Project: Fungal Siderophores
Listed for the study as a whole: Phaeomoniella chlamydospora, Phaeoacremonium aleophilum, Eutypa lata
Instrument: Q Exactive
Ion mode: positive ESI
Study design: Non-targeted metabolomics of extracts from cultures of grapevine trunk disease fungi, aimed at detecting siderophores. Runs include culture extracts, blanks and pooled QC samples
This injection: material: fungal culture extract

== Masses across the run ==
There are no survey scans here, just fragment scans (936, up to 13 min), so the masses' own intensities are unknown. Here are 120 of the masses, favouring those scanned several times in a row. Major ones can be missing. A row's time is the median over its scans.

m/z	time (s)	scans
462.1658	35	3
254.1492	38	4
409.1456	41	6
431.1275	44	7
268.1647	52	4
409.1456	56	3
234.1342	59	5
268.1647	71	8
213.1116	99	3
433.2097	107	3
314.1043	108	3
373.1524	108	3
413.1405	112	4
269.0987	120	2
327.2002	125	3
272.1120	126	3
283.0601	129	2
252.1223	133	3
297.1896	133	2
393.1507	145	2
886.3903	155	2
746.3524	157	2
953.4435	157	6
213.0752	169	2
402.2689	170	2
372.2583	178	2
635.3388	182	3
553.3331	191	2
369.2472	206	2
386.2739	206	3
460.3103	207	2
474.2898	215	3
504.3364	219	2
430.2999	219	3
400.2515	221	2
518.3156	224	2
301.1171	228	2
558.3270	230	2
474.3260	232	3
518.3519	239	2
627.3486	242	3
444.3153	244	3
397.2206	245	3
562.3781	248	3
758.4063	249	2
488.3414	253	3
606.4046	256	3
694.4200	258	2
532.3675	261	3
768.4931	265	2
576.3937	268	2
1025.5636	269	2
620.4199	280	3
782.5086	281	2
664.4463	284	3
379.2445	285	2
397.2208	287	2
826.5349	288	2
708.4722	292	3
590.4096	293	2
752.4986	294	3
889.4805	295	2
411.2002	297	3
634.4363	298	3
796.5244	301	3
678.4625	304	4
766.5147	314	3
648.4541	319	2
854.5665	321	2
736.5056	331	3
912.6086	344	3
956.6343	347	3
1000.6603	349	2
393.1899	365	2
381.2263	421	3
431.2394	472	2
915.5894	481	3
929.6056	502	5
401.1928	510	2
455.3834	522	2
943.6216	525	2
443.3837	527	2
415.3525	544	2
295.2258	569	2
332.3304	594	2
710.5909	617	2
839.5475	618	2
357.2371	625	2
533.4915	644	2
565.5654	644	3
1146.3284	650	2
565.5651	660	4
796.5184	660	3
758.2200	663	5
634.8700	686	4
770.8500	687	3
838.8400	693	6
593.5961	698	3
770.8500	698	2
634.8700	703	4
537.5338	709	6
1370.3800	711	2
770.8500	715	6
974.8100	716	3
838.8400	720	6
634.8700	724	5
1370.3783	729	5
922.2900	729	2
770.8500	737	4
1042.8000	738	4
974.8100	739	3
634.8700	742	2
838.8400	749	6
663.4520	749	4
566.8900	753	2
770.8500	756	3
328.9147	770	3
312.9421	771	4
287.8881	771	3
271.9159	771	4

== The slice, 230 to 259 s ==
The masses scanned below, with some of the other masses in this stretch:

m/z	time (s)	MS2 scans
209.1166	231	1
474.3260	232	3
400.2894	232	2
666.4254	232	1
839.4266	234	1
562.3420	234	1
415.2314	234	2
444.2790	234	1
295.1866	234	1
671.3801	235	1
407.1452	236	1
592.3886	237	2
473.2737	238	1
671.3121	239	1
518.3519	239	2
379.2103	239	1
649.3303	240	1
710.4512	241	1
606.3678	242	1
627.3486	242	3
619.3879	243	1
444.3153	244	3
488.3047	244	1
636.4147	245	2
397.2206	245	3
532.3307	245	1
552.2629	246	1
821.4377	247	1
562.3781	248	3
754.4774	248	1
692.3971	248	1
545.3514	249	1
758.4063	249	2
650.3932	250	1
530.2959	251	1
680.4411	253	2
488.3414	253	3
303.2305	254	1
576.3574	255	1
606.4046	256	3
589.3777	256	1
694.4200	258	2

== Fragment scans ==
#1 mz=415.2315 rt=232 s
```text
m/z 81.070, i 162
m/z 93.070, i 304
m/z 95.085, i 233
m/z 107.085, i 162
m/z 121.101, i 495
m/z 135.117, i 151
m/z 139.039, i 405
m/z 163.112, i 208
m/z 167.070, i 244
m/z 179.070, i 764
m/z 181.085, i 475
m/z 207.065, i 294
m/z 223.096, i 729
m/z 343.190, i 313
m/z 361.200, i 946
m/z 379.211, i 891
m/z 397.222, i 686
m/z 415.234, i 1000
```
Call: Precursor ion composition C21H35O8+; no structure assigned.
Assigned peaks:
  m/z 415.234 C21H35O8+ (precursor)
  m/z 397.222 C21H33O7+
  m/z 379.211 C21H31O6+
  m/z 361.200 C21H29O5+
  m/z 343.190 C21H27O4+
  m/z 223.096 C12H15O4+
  m/z 207.065 C11H11O4+
  m/z 181.085 C10H13O3+
  m/z 179.070 C10H11O3+
  m/z 167.070 C9H11O3+
  m/z 163.112 C11H15O+
  m/z 139.039 C7H7O3+
  m/z 135.117 C10H15+
  m/z 121.101 C9H13+
  m/z 107.085 C8H11+
  m/z 95.085 C7H11+
  m/z 93.070 C7H9+
  m/z 81.070 C6H9+

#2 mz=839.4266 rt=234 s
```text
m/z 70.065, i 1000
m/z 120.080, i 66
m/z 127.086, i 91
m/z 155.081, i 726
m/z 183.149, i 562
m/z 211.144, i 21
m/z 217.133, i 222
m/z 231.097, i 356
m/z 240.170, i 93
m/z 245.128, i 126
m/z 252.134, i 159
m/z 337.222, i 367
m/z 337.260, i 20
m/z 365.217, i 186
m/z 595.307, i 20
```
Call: Tentative composition C41H59N8O11+.
Assigned peaks:
  m/z 252.134 C12H18N3O3+
  m/z 245.128 C14H17N2O2+
  m/z 240.170 C12H22N3O2+
  m/z 231.097 C9H15N2O5+
  m/z 217.133 C13H17N2O+
  m/z 183.149 C10H19N2O+
  m/z 155.081 C7H11N2O2+
  m/z 127.086 C6H11N2O+
  m/z 120.080 C8H10N+
  m/z 70.065 C4H8N+
Structure candidates for C41H58N8O11 [M+H]+, most likely first:
  CCC(C)C(NC(=O)C1CCCN1C(=O)CNC(=O)C1CCCN1C(=O)C(Cc1ccccc1)NC(=O)C1CCCN1)C(=O)N1CCCC1C(=O)NC(CC(=O)O)C(=O)O (in silico) 0.13
  other 0.87

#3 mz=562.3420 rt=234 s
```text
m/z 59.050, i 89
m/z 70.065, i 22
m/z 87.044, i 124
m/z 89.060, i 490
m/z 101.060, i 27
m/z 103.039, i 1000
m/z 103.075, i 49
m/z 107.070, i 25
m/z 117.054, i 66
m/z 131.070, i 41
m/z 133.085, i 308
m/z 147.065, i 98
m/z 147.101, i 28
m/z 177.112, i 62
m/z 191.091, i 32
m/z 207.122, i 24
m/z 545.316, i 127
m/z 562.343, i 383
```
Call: C24H52NO13+; most likely C24H48O13 as [M+NH4]+. No structure assigned.
Assigned peaks:
  m/z 562.343 C24H52NO13+ (precursor)
  m/z 545.316 C24H49O13+
  m/z 177.112 C8H17O4+
  m/z 147.065 C6H11O4+
  m/z 133.085 C6H13O3+
  m/z 131.070 C6H11O3+
  m/z 117.054 C5H9O3+
  m/z 103.075 C5H11O2+
  m/z 103.039 C4H7O3+
  m/z 89.060 C4H9O2+
  m/z 87.044 C4H7O2+
  m/z 59.050 C3H7O+
Structure candidates for C24H48O13 [M+NH4]+, most likely first:
  CCOC(=O)COCCOCCOCCOCCOCCOCCOCCOCCOCCOCCO (in silico) 0.19
  COC(=O)CCOCCOCCOCCOCCOCCOCCOCCOCCOCCOCCO 0.03
  other 0.78

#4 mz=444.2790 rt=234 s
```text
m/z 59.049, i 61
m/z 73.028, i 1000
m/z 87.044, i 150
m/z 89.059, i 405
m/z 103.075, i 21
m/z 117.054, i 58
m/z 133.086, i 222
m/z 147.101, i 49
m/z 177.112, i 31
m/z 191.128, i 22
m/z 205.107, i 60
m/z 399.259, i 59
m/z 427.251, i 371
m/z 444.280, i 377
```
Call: Tentative composition C19H42NO10+.
Assigned peaks:
  m/z 444.280 C19H42NO10+ (precursor)
  m/z 399.259 C18H39O9+
  m/z 205.107 C9H17O5+
  m/z 147.101 C7H15O3+
  m/z 133.086 C6H13O3+
  m/z 117.054 C5H9O3+
  m/z 89.059 C4H9O2+
  m/z 87.044 C4H7O2+
  m/z 73.028 C3H5O2+
  m/z 59.049 C3H7O+

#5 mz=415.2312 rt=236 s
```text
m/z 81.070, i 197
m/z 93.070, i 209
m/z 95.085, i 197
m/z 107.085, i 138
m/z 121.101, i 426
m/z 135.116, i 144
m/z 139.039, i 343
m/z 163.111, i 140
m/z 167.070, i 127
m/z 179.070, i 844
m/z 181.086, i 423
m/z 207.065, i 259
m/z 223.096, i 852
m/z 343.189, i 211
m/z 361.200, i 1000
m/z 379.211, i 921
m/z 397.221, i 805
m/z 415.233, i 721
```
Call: The ion is C21H35O8+.
Assigned peaks:
  m/z 415.233 C21H35O8+ (precursor)
  m/z 397.221 C21H33O7+
  m/z 379.211 C21H31O6+
  m/z 361.200 C21H29O5+
  m/z 343.189 C21H27O4+
  m/z 223.096 C12H15O4+
  m/z 207.065 C11H11O4+
  m/z 181.086 C10H13O3+
  m/z 179.070 C10H11O3+
  m/z 167.070 C9H11O3+
  m/z 163.111 C11H15O+
  m/z 139.039 C7H7O3+
  m/z 135.116 C10H15+
  m/z 121.101 C9H13+
  m/z 107.085 C8H11+
  m/z 95.085 C7H11+
  m/z 93.070 C7H9+
  m/z 81.070 C6H9+

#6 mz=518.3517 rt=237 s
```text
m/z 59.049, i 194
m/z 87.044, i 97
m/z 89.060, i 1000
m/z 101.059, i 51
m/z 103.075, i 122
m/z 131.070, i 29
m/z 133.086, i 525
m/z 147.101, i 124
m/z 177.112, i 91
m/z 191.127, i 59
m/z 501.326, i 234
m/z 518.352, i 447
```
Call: C23H52NO11+; most likely C23H48O11 as [M+NH4]+. No structure assigned.
Assigned peaks:
  m/z 518.352 C23H52NO11+ (precursor)
  m/z 501.326 C23H49O11+
  m/z 191.127 C9H19O4+
  m/z 177.112 C8H17O4+
  m/z 147.101 C7H15O3+
  m/z 133.086 C6H13O3+
  m/z 103.075 C5H11O2+
  m/z 101.059 C5H9O2+
  m/z 89.060 C4H9O2+
  m/z 87.044 C4H7O2+
  m/z 59.049 C3H7O+

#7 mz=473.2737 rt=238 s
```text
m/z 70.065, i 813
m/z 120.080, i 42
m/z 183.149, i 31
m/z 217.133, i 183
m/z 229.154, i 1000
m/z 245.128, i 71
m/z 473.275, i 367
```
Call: The ion is C25H37N4O5+.
Assigned peaks:
  m/z 473.275 C25H37N4O5+ (precursor)
  m/z 245.128 C14H17N2O2+
  m/z 229.154 C11H21N2O3+
  m/z 217.133 C13H17N2O+
  m/z 120.080 C8H10N+
  m/z 70.065 C4H8N+

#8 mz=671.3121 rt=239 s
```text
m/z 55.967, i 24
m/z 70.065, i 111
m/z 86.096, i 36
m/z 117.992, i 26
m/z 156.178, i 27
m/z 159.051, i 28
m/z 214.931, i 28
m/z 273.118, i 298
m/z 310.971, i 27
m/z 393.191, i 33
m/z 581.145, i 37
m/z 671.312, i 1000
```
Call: Low-mass fragments fit 86.096 C5H12N+, 70.065 C4H8N+. Commonly read as 70.065 (proline immonium), though other structures fit.

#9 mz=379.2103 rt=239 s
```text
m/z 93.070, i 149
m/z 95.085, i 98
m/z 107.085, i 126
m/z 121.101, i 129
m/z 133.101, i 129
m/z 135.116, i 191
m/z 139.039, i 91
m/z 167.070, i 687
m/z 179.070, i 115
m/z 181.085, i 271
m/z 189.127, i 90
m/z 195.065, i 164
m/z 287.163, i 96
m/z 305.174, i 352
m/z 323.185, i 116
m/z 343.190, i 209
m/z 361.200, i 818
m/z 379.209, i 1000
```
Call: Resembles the [M+H-2H2O]+ spectrum of FA 18:2;O3 (m/z 293.2111); the precursor differs by +C3H2O3. That gives C21H31O6+. The scaffold is a hypothesis.
Assigned peaks:
  m/z 379.209 C21H31O6+ (precursor)
  m/z 361.200 C21H29O5+
  m/z 343.190 C21H27O4+
  m/z 195.065 C10H11O4+
  m/z 181.085 C10H13O3+
  m/z 179.070 C10H11O3+
  m/z 167.070 C9H11O3+
  m/z 135.116 C10H15+
  m/z 133.101 C10H13+
  m/z 121.101 C9H13+
  m/z 107.085 C8H11+
  m/z 95.085 C7H11+
  m/z 93.070 C7H9+

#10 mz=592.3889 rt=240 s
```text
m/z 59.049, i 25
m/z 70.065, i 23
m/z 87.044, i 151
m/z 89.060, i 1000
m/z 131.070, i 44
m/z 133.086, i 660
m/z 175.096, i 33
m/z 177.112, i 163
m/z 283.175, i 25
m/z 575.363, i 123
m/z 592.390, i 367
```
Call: [M+NH4]+ of C26H54O13; a weak lead is OCCOCCOCCOCCOCCOCCCCOCCOCCOCCOCCOCCOCCO or something close to it.
Assigned peaks:
  m/z 592.390 C26H58NO13+ (precursor)
  m/z 575.363 C26H55O13+
  m/z 177.112 C8H17O4+
  m/z 133.086 C6H13O3+
  m/z 131.070 C6H11O3+
  m/z 89.060 C4H9O2+
  m/z 87.044 C4H7O2+

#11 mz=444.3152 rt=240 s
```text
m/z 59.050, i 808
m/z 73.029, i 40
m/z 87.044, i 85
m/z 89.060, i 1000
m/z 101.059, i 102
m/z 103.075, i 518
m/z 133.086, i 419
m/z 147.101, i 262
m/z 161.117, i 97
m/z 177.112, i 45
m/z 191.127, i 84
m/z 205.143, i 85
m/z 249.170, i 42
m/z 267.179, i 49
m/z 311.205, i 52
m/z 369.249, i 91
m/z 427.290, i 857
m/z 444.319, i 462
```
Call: C20H46NO9+; most likely C20H42O9 as [M+NH4]+. No structure assigned. Class: Organooxygen compounds.
Assigned peaks:
  m/z 444.319 C20H46NO9+ (precursor)
  m/z 427.290 C20H43O9+
  m/z 369.249 C17H37O8+
  m/z 311.205 C14H31O7+
  m/z 267.179 C12H27O6+
  m/z 205.143 C10H21O4+
  m/z 191.127 C9H19O4+
  m/z 177.112 C8H17O4+
  m/z 161.117 C8H17O3+
  m/z 147.101 C7H15O3+
  m/z 133.086 C6H13O3+
  m/z 103.075 C5H11O2+
  m/z 101.059 C5H9O2+
  m/z 89.060 C4H9O2+
  m/z 87.044 C4H7O2+
  m/z 73.029 C3H5O2+
  m/z 59.050 C3H7O+

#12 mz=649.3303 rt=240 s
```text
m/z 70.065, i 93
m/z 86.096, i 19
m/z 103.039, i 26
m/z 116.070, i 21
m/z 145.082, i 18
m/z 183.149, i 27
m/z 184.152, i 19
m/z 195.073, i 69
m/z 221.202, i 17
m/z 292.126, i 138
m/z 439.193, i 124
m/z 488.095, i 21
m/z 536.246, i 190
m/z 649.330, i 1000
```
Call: [M+Na]+ of C32H46N6O7; a weak lead is Isoleucine, L-prolyl-phenylalanyl-prolylglycyl-prolyl-, CCC(C)C(NC(=O)C1CCCN1C(=O)CNC(=O)C1CCCN1C(=O)C(Cc1ccccc1)NC(=O)C1CCCN1)C(=O)O or something close to it. Another ion of the same compound would help confirm this.
Assigned peaks:
  m/z 649.330 C32H46N6NaO7+ (precursor)
  m/z 536.246 C26H35N5NaO6+
  m/z 439.193 C18H27N6O7+
  m/z 292.126 C12H19N3NaO4+
  m/z 195.073 C7H12N2NaO3+
  m/z 184.152 C6H19N5Na+
  m/z 183.149 C10H19N2O+
  m/z 116.070 C5H10NO2+
  m/z 103.039 C4H7O3+
  m/z 86.096 C5H12N+
  m/z 70.065 C4H8N+

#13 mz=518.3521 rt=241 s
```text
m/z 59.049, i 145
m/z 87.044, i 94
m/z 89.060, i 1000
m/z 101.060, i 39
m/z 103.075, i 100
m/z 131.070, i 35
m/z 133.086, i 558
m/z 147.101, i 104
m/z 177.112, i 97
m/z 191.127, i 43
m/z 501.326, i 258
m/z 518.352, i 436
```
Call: C23H52NO11+; most likely C23H48O11 as [M+NH4]+. No structure assigned.
Assigned peaks:
  m/z 518.352 C23H52NO11+ (precursor)
  m/z 501.326 C23H49O11+
  m/z 191.127 C9H19O4+
  m/z 177.112 C8H17O4+
  m/z 147.101 C7H15O3+
  m/z 133.086 C6H13O3+
  m/z 103.075 C5H11O2+
  m/z 89.060 C4H9O2+
  m/z 87.044 C4H7O2+
  m/z 59.049 C3H7O+

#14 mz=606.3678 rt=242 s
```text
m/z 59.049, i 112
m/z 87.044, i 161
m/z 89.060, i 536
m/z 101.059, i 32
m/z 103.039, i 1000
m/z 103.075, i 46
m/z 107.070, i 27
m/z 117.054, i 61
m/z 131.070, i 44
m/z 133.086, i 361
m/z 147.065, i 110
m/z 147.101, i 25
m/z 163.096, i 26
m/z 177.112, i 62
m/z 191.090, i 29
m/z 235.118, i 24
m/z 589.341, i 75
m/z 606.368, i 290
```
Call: C26H56NO14+; most likely C26H52O14 as [M+NH4]+. No structure assigned.
Assigned peaks:
  m/z 606.368 C26H56NO14+ (precursor)
  m/z 589.341 C26H53O14+
  m/z 177.112 C8H17O4+
  m/z 147.065 C6H11O4+
  m/z 133.086 C6H13O3+
  m/z 131.070 C6H11O3+
  m/z 117.054 C5H9O3+
  m/z 103.075 C5H11O2+
  m/z 103.039 C4H7O3+
  m/z 89.060 C4H9O2+
  m/z 87.044 C4H7O2+
  m/z 59.049 C3H7O+
Structure candidates for C26H52O14 [M+NH4]+, most likely first:
  CCOC(=O)COCCOCCOCCOCCOCCOCCOCCOCCOCCOCCOCCO (in silico) 0.11
  COC(=O)CCOCCOCCOCCOCCOCCOCCOCCOCCOCCOCCOCCO 0.06
  other 0.83

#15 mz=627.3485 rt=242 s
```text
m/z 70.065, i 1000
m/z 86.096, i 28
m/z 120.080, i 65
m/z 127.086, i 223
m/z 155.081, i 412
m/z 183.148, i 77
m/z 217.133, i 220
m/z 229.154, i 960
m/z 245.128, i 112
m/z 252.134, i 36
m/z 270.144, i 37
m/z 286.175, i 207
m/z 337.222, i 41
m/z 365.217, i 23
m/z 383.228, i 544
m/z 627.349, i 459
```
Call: Elutes with scan 12, and the two masses fit one molecule, C32H46N6O7, as [M+Na]+ there and [M+H]+ here. Likely Isoleucine, L-prolyl-phenylalanyl-prolylglycyl-prolyl-, CCC(C)C(NC(=O)C1CCCN1C(=O)CNC(=O)C1CCCN1C(=O)C(Cc1ccccc1)NC(=O)C1CCCN1)C(=O)O or a close isomer (C32H46N6O7, [M+H]+).
Assigned peaks:
  m/z 627.349 C32H47N6O7+ (precursor)
  m/z 383.228 C18H31N4O5+
  m/z 286.175 C13H24N3O4+
  m/z 245.128 C14H17N2O2+
  m/z 229.154 C11H21N2O3+
  m/z 217.133 C13H17N2O+
  m/z 183.148 C10H19N2O+
  m/z 155.081 C7H11N2O2+
  m/z 127.086 C6H11N2O+
  m/z 120.080 C8H10N+
  m/z 70.065 C4H8N+

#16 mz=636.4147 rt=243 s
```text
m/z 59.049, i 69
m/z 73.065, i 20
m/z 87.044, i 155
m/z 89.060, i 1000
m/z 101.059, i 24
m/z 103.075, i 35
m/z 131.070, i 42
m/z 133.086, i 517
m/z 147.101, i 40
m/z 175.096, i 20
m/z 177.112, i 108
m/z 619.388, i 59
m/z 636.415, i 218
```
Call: C28H62NO14+; most likely C28H58O14 as [M+NH4]+. No structure assigned. Class: Organooxygen compounds.
Assigned peaks:
  m/z 636.415 C28H62NO14+ (precursor)
  m/z 619.388 C28H59O14+
  m/z 177.112 C8H17O4+
  m/z 133.086 C6H13O3+
  m/z 131.070 C6H11O3+
  m/z 89.060 C4H9O2+
  m/z 87.044 C4H7O2+
  m/z 59.049 C3H7O+
Structure candidates for C28H58O14 [M+NH4]+, most likely first:
  CCOCCOCCOCCOCCOCCOCCOCCOCCOCCOCCOCCOCCOCCO 0.19
  OCCOCCOCCOCCOCCOCCOCCCCOCCOCCOCCOCCOCCOCCO (in silico) 0.13
  other 0.68

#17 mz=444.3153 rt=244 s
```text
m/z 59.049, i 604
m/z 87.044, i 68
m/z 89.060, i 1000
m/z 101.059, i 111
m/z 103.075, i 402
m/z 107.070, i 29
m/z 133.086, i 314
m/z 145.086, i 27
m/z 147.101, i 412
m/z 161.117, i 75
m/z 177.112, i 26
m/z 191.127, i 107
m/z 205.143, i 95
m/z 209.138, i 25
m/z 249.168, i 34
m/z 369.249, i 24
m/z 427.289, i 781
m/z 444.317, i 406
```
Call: C20H46NO9+; most likely C20H42O9 as [M+NH4]+. No structure assigned.
Assigned peaks:
  m/z 444.317 C20H46NO9+ (precursor)
  m/z 427.289 C20H43O9+
  m/z 205.143 C10H21O4+
  m/z 191.127 C9H19O4+
  m/z 161.117 C8H17O3+
  m/z 147.101 C7H15O3+
  m/z 133.086 C6H13O3+
  m/z 103.075 C5H11O2+
  m/z 101.059 C5H9O2+
  m/z 89.060 C4H9O2+
  m/z 87.044 C4H7O2+
  m/z 59.049 C3H7O+

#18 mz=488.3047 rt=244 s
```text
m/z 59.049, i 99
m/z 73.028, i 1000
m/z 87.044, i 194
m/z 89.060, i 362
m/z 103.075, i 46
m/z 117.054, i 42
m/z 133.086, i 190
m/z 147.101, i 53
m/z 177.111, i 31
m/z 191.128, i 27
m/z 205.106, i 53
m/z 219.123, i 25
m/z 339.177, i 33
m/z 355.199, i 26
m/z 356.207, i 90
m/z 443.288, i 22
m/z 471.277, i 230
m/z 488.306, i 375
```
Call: The ion is C21H46NO11+.
Assigned peaks:
  m/z 488.306 C21H46NO11+ (precursor)
  m/z 356.207 C18H30NO6+
  m/z 205.106 C9H17O5+
  m/z 147.101 C7H15O3+
  m/z 133.086 C6H13O3+
  m/z 117.054 C5H9O3+
  m/z 103.075 C5H11O2+
  m/z 89.060 C4H9O2+
  m/z 87.044 C4H7O2+
  m/z 73.028 C3H5O2+
  m/z 59.049 C3H7O+
Structure candidates, most likely first:
  CCOC(=O)CCOCCOCCOCCOCCOCCOCCOCCOCCO as [M+NH4]+ 0.27
  OCCOCCOCCOCCOCCOCCOCCOCCOCCOCC1CO1 as [M+NH4]+ 0.07
  NCOCCOCCOCCOCCOCCOCCOCCOCCOCCOCCO as [M+H]+ 0.03
  O=CCCOCCOCCOCCOCCOCCOCCOCCOCCOCCO as [M+NH4]+ (in silico) 0.03
  other 0.60

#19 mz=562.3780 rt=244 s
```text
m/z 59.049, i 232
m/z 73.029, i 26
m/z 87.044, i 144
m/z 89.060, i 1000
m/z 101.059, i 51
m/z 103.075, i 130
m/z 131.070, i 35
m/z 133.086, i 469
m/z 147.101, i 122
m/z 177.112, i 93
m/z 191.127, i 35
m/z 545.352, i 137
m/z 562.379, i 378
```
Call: C25H56NO12+; most likely C25H52O12 as [M+NH4]+. No structure assigned.
Assigned peaks:
  m/z 562.379 C25H56NO12+ (precursor)
  m/z 545.352 C25H53O12+
  m/z 177.112 C8H17O4+
  m/z 147.101 C7H15O3+
  m/z 133.086 C6H13O3+
  m/z 103.075 C5H11O2+
  m/z 101.059 C5H9O2+
  m/z 89.060 C4H9O2+
  m/z 87.044 C4H7O2+
  m/z 59.049 C3H7O+
Structure candidates for C25H52O12 [M+NH4]+, most likely first:
  CC(C)OCCOCCOCCOCCOCCOCCOCCOCCOCCOCCOCCO 0.06
  CCOCCOCCOCCOCCOCCOCCOCCOCCOCCOCCOCCOC 0.05
  CC(COCCOCCOCCOCCOCCO)OCC(C)OCC(C)OCCOCCOCCO (in silico) 0.04
  other 0.85

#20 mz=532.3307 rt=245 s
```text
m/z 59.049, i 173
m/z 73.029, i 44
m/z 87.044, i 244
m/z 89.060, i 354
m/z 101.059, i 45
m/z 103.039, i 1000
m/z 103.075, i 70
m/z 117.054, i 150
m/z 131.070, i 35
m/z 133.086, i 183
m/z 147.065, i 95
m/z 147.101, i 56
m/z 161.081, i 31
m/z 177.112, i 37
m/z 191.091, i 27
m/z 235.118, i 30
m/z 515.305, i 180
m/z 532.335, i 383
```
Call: C23H50NO12+; most likely C23H46O12 as [M+NH4]+. No structure assigned.
Assigned peaks:
  m/z 532.335 C23H50NO12+ (precursor)
  m/z 515.305 C23H47O12+
  m/z 147.101 C7H15O3+
  m/z 147.065 C6H11O4+
  m/z 133.086 C6H13O3+
  m/z 117.054 C5H9O3+
  m/z 103.075 C5H11O2+
  m/z 103.039 C4H7O3+
  m/z 101.059 C5H9O2+
  m/z 89.060 C4H9O2+
  m/z 87.044 C4H7O2+
  m/z 73.029 C3H5O2+
  m/z 59.049 C3H7O+

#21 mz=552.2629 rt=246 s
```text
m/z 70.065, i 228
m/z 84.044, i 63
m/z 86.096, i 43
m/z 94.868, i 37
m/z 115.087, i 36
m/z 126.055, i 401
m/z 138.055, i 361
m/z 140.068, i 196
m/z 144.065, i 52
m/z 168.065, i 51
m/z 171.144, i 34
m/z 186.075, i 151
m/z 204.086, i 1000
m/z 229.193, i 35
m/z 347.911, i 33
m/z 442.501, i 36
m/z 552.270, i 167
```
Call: The ion is C24H42NO13+.
Assigned peaks:
  m/z 552.270 C24H42NO13+ (precursor)
  m/z 204.086 C8H14NO5+
  m/z 186.075 C8H12NO4+
  m/z 168.065 C8H10NO3+
  m/z 144.065 C6H10NO3+
  m/z 138.055 C7H8NO2+
  m/z 126.055 C6H8NO2+
  m/z 86.096 C5H12N+
  m/z 84.044 C4H6NO+
  m/z 70.065 C4H8N+

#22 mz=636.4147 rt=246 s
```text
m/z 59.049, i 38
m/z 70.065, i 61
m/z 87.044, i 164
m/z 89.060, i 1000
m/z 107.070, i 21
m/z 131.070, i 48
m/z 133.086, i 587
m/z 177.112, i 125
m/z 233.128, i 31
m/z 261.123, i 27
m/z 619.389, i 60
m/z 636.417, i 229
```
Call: C28H62NO14+; most likely C28H58O14 as [M+NH4]+. No structure assigned.
Assigned peaks:
  m/z 636.417 C28H62NO14+ (precursor)
  m/z 619.389 C28H59O14+
  m/z 177.112 C8H17O4+
  m/z 133.086 C6H13O3+
  m/z 131.070 C6H11O3+
  m/z 89.060 C4H9O2+
  m/z 87.044 C4H7O2+
Structure candidates for C28H58O14 [M+NH4]+, most likely first:
  CCOCCOCCOCCOCCOCCOCCOCCOCCOCCOCCOCCOCCOCCO 0.19
  OCCOCCOCCOCCOCCOCCOCCCCOCCOCCOCCOCCOCCOCCO (in silico) 0.13
  other 0.68

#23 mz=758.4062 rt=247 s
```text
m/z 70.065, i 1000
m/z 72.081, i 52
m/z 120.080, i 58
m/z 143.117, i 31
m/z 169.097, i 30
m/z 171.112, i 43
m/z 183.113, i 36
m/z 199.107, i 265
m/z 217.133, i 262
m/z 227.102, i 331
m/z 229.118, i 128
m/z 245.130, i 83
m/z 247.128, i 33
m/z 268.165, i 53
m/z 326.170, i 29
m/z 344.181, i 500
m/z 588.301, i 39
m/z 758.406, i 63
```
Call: C37H56N7O10+; most likely C37H55N7O10 as [M+H]+. No structure assigned.
Assigned peaks:
  m/z 758.406 C37H56N7O10+ (precursor)
  m/z 344.181 C15H26N3O6+
  m/z 268.165 C13H22N3O3+
  m/z 229.118 C10H17N2O4+
  m/z 227.102 C10H15N2O4+
  m/z 217.133 C13H17N2O+
  m/z 199.107 C9H15N2O3+
  m/z 171.112 C8H15N2O2+
  m/z 120.080 C8H10N+
  m/z 72.081 C4H10N+
  m/z 70.065 C4H8N+
Structure candidates for C37H55N7O10 [M+H]+, most likely first:
  CC(NC(=O)C(N)C(C)C)C(=O)N1CCCC1C(=O)NC(Cc1ccccc1)C(=O)N1CCCC1C(=O)NC(CCC(=O)O)C(=O)NC(C(=O)O)C(C)C (in silico) 0.19
  other 0.81

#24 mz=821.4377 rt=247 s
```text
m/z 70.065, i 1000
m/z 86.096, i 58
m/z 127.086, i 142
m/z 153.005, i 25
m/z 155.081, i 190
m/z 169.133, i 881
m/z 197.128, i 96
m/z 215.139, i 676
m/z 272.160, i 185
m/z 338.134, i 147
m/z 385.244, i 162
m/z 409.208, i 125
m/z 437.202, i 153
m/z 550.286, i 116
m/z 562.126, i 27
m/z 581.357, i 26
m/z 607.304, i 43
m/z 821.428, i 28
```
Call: C38H61N8O12+; most likely C38H60N8O12 as [M+H]+. No structure assigned.
Assigned peaks:
  m/z 607.304 C23H43N8O11+
  m/z 550.286 C26H40N5O8+
  m/z 338.134 C15H20N3O6+
  m/z 272.160 C12H22N3O4+
  m/z 215.139 C10H19N2O3+
  m/z 197.128 C10H17N2O2+
  m/z 169.133 C9H17N2O+
  m/z 155.081 C7H11N2O2+
  m/z 127.086 C6H11N2O+
  m/z 86.096 C5H12N+
  m/z 70.065 C4H8N+
Structure candidates for C38H60N8O12 [M+H]+, most likely first:
  CC(C)CC(NC(=O)C(NC(=O)C1CCCN1C(=O)C(CCC(=O)O)NC(=O)C1CCC(=O)N1)C(C)C)C(=O)NCC(=O)N1CCCC1C(=O)NC(C(=O)O)C(C)C (in silico) 0.19
  other 0.81

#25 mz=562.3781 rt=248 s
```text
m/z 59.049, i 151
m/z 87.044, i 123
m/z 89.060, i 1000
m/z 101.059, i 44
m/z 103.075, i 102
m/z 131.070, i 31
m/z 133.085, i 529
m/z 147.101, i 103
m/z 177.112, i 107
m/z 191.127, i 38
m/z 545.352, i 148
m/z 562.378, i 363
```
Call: C25H56NO12+; most likely C25H52O12 as [M+NH4]+. No structure assigned.
Assigned peaks:
  m/z 562.378 C25H56NO12+ (precursor)
  m/z 545.352 C25H53O12+
  m/z 177.112 C8H17O4+
  m/z 147.101 C7H15O3+
  m/z 133.085 C6H13O3+
  m/z 103.075 C5H11O2+
  m/z 101.059 C5H9O2+
  m/z 89.060 C4H9O2+
  m/z 87.044 C4H7O2+
  m/z 59.049 C3H7O+
Structure candidates for C25H52O12 [M+NH4]+, most likely first:
  CC(C)OCCOCCOCCOCCOCCOCCOCCOCCOCCOCCOCCO 0.06
  CCOCCOCCOCCOCCOCCOCCOCCOCCOCCOCCOCCOC 0.05
  CC(COCCOCCOCCOCCOCCO)OCC(C)OCC(C)OCCOCCOCCO (in silico) 0.04
  other 0.85

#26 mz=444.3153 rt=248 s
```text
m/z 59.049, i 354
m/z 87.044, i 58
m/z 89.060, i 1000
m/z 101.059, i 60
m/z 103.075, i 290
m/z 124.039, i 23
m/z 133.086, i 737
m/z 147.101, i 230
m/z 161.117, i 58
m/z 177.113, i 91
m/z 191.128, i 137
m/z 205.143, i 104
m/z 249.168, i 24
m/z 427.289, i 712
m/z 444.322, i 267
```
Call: C20H46NO9+; most likely C20H42O9 as [M+NH4]+. No structure assigned. Class: Organooxygen compounds.
Assigned peaks:
  m/z 427.289 C20H43O9+
  m/z 205.143 C10H21O4+
  m/z 191.128 C9H19O4+
  m/z 177.113 C8H17O4+
  m/z 161.117 C8H17O3+
  m/z 147.101 C7H15O3+
  m/z 133.086 C6H13O3+
  m/z 103.075 C5H11O2+
  m/z 101.059 C5H9O2+
  m/z 89.060 C4H9O2+
  m/z 87.044 C4H7O2+
  m/z 59.049 C3H7O+

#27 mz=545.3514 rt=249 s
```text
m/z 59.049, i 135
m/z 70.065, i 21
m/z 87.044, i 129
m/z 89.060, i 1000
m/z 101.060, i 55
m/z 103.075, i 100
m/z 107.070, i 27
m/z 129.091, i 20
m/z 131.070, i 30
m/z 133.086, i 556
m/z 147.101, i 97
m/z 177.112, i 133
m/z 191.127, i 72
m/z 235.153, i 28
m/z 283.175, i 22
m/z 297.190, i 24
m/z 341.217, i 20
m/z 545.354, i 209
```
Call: Comes out with scan 19, and together they fit one molecule, C25H52O12, as [M+NH4]+ there and [M+H]+ here. So this ion is probably C25H53O12+.
Assigned peaks:
  m/z 545.354 C25H53O12+ (precursor)
  m/z 191.127 C9H19O4+
  m/z 177.112 C8H17O4+
  m/z 147.101 C7H15O3+
  m/z 133.086 C6H13O3+
  m/z 103.075 C5H11O2+
  m/z 101.060 C5H9O2+
  m/z 89.060 C4H9O2+
  m/z 87.044 C4H7O2+
  m/z 59.049 C3H7O+

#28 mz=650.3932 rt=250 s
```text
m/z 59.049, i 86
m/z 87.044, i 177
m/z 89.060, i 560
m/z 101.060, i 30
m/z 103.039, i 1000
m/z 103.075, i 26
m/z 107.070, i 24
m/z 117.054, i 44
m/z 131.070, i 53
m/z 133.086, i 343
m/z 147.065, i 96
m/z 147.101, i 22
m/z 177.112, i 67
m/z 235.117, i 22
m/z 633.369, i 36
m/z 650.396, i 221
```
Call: C28H60NO15+; most likely C28H56O15 as [M+NH4]+. No structure assigned.
Assigned peaks:
  m/z 650.396 C28H60NO15+ (precursor)
  m/z 177.112 C8H17O4+
  m/z 147.065 C6H11O4+
  m/z 133.086 C6H13O3+
  m/z 131.070 C6H11O3+
  m/z 117.054 C5H9O3+
  m/z 103.039 C4H7O3+
  m/z 89.060 C4H9O2+
  m/z 87.044 C4H7O2+
  m/z 59.049 C3H7O+
Structure candidates for C28H56O15 [M+NH4]+, most likely first:
  CCOC(=O)COCCOCCOCCOCCOCCOCCOCCOCCOCCOCCOCCOCCO (in silico) 0.06
  COC(=O)CCOCCOCCOCCOCCOCCOCCOCCOCCOCCOCCOCCOCCO 0.04
  other 0.90

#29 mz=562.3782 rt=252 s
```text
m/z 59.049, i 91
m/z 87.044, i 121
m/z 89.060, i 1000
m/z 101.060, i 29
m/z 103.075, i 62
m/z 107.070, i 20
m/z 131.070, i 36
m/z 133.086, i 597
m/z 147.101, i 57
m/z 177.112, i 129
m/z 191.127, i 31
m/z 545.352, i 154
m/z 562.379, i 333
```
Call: C25H56NO12+; most likely C25H52O12 as [M+NH4]+. No structure assigned.
Assigned peaks:
  m/z 562.379 C25H56NO12+ (precursor)
  m/z 545.352 C25H53O12+
  m/z 177.112 C8H17O4+
  m/z 147.101 C7H15O3+
  m/z 133.086 C6H13O3+
  m/z 103.075 C5H11O2+
  m/z 89.060 C4H9O2+
  m/z 87.044 C4H7O2+
  m/z 59.049 C3H7O+
Structure candidates for C25H52O12 [M+NH4]+, most likely first:
  CC(C)OCCOCCOCCOCCOCCOCCOCCOCCOCCOCCOCCO 0.06
  CCOCCOCCOCCOCCOCCOCCOCCOCCOCCOCCOCCOC 0.05
  CC(COCCOCCOCCOCCOCCO)OCC(C)OCC(C)OCCOCCOCCO (in silico) 0.04
  other 0.85

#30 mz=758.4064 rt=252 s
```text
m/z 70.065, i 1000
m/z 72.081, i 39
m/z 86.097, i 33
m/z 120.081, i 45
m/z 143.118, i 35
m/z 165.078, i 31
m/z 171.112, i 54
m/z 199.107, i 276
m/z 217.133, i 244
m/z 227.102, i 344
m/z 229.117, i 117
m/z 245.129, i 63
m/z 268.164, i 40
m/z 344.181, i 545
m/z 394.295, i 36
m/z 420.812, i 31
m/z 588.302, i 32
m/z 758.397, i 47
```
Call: C37H56N7O10+; most likely C37H55N7O10 as [M+H]+. No structure assigned.
Assigned peaks:
  m/z 344.181 C15H26N3O6+
  m/z 229.117 C10H17N2O4+
  m/z 227.102 C10H15N2O4+
  m/z 217.133 C13H17N2O+
  m/z 199.107 C9H15N2O3+
  m/z 171.112 C8H15N2O2+
  m/z 120.081 C8H10N+
  m/z 70.065 C4H8N+
Structure candidates for C37H55N7O10 [M+H]+, most likely first:
  CC(NC(=O)C(N)C(C)C)C(=O)N1CCCC1C(=O)NC(Cc1ccccc1)C(=O)N1CCCC1C(=O)NC(CCC(=O)O)C(=O)NC(C(=O)O)C(C)C (in silico) 0.19
  other 0.81

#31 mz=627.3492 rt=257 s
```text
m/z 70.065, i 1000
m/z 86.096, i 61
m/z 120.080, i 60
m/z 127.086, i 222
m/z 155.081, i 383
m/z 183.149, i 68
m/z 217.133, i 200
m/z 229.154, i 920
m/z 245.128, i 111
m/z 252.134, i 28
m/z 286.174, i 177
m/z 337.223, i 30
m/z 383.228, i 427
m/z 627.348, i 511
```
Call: This mass peaks at the same time as that of scan 12, and the two masses fit one molecule, C32H46N6O7, as [M+Na]+ there and [M+H]+ here. Likely Isoleucine, L-prolyl-phenylalanyl-prolylglycyl-prolyl-, CCC(C)C(NC(=O)C1CCCN1C(=O)CNC(=O)C1CCCN1C(=O)C(Cc1ccccc1)NC(=O)C1CCCN1)C(=O)O or a close isomer (C32H46N6O7, [M+H]+).
Assigned peaks:
  m/z 627.348 C32H47N6O7+ (precursor)
  m/z 383.228 C18H31N4O5+
  m/z 286.174 C11H22N6O3+•
  m/z 245.128 C14H17N2O2+
  m/z 229.154 C11H21N2O3+
  m/z 217.133 C13H17N2O+
  m/z 183.149 C10H19N2O+
  m/z 155.081 C7H11N2O2+
  m/z 127.086 C6H11N2O+
  m/z 120.080 C8H10N+
  m/z 86.096 C5H12N+
  m/z 70.065 C4H8N+

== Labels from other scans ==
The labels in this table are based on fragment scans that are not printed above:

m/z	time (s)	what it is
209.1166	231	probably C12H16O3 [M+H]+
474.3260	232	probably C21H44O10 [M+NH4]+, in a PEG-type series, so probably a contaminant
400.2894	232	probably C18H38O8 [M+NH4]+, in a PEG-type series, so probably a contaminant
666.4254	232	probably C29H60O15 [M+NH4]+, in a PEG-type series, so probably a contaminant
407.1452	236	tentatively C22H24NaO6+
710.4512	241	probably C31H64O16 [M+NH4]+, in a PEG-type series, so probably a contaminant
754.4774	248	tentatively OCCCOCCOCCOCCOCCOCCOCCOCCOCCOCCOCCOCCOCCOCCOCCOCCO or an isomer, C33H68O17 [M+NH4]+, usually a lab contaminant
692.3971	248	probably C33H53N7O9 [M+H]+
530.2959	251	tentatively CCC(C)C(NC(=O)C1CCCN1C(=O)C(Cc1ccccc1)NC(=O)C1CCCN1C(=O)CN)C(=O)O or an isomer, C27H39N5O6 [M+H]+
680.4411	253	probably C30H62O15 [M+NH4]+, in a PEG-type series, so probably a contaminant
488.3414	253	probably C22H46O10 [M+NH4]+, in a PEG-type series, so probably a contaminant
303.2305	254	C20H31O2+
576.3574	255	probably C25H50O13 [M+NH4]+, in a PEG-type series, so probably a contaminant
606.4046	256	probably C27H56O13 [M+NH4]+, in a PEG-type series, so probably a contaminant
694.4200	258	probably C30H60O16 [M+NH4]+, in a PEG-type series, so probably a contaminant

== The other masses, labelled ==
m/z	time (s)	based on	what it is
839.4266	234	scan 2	tentatively C41H59N8O11+
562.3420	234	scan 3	probably C24H48O13 [M+NH4]+, in a PEG-type series, so probably a contaminant
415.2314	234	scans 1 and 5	C21H35O8+
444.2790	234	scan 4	tentatively C19H42NO10+, in a PEG-type series, so probably a contaminant
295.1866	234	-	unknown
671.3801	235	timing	probably [M+Na]+ of the molecule that gives 666.4254 (C29H60O15), in a PEG-type series, so probably a contaminant
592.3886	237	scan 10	tentatively OCCOCCOCCOCCOCCOCCCCOCCOCCOCCOCCOCCOCCO or an isomer, C26H54O13 [M+NH4]+, usually a lab contaminant
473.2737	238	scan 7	C25H37N4O5+
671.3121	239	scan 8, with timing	probably [M+2Na-H]+ of the molecule that gives 627.3486 (C32H46N6O7)
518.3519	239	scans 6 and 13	probably C23H48O11 [M+NH4]+, in a PEG-type series, so probably a contaminant
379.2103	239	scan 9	C21H31O6+
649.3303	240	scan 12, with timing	probably [M+Na]+ of the molecule that gives 627.3486 (C32H46N6O7)
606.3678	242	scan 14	probably C26H52O14 [M+NH4]+, in a PEG-type series, so probably a contaminant
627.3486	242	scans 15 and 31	likely Isoleucine, L-prolyl-phenylalanyl-prolylglycyl-prolyl- or an isomer, C32H46N6O7 [M+H]+
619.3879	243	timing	probably [M+H]+ of the molecule that gives 636.4147 (C28H58O14), in a PEG-type series, so probably a contaminant
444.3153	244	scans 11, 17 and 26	probably C20H42O9 [M+NH4]+, in a PEG-type series, so probably a contaminant
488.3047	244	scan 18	C21H46NO11+, in a PEG-type series, so probably a contaminant
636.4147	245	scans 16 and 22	probably C28H58O14 [M+NH4]+, in a PEG-type series, so probably a contaminant
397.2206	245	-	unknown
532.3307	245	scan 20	probably C23H46O12 [M+NH4]+, in a PEG-type series, so probably a contaminant
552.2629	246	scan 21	C24H42NO13+
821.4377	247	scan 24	probably C38H60N8O12 [M+H]+
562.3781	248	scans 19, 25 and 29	probably C25H52O12 [M+NH4]+, in a PEG-type series, so probably a contaminant
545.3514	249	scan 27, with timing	probably [M+H]+ of the molecule that gives 562.3781 (C25H52O12), in a PEG-type series, so probably a contaminant
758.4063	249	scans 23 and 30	probably C37H55N7O10 [M+H]+
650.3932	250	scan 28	probably C28H56O15 [M+NH4]+, in a PEG-type series, so probably a contaminant
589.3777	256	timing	probably [M+H]+ of the molecule that gives 606.4046 (C27H56O13), in a PEG-type series, so probably a contaminant

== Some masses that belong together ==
- At 232 s, 2 masses probably come from one molecule, C29H60O15, in a PEG-type series, so probably a contaminant: 666.4254 [M+NH4]+ and 671.3801 [M+Na]+.
- At 242 s, 3 masses probably come from one molecule, likely Isoleucine, L-prolyl-phenylalanyl-prolylglycyl-prolyl- or an isomer (C32H46N6O7): 627.3486 [M+H]+, 649.3303 [M+Na]+ and 671.3121 [M+2Na-H]+.
- At 245 s, 2 masses probably come from one molecule, C28H58O14, in a PEG-type series, so probably a contaminant: 636.4147 [M+NH4]+ and 619.3879 [M+H]+.
- At 248 s, 2 masses probably come from one molecule, C25H52O12, in a PEG-type series, so probably a contaminant: 562.3781 [M+NH4]+ and 545.3514 [M+H]+.
- At 256 s, 2 masses probably come from one molecule, C27H56O13, in a PEG-type series, so probably a contaminant: 606.4046 [M+NH4]+ and 589.3777 [M+H]+.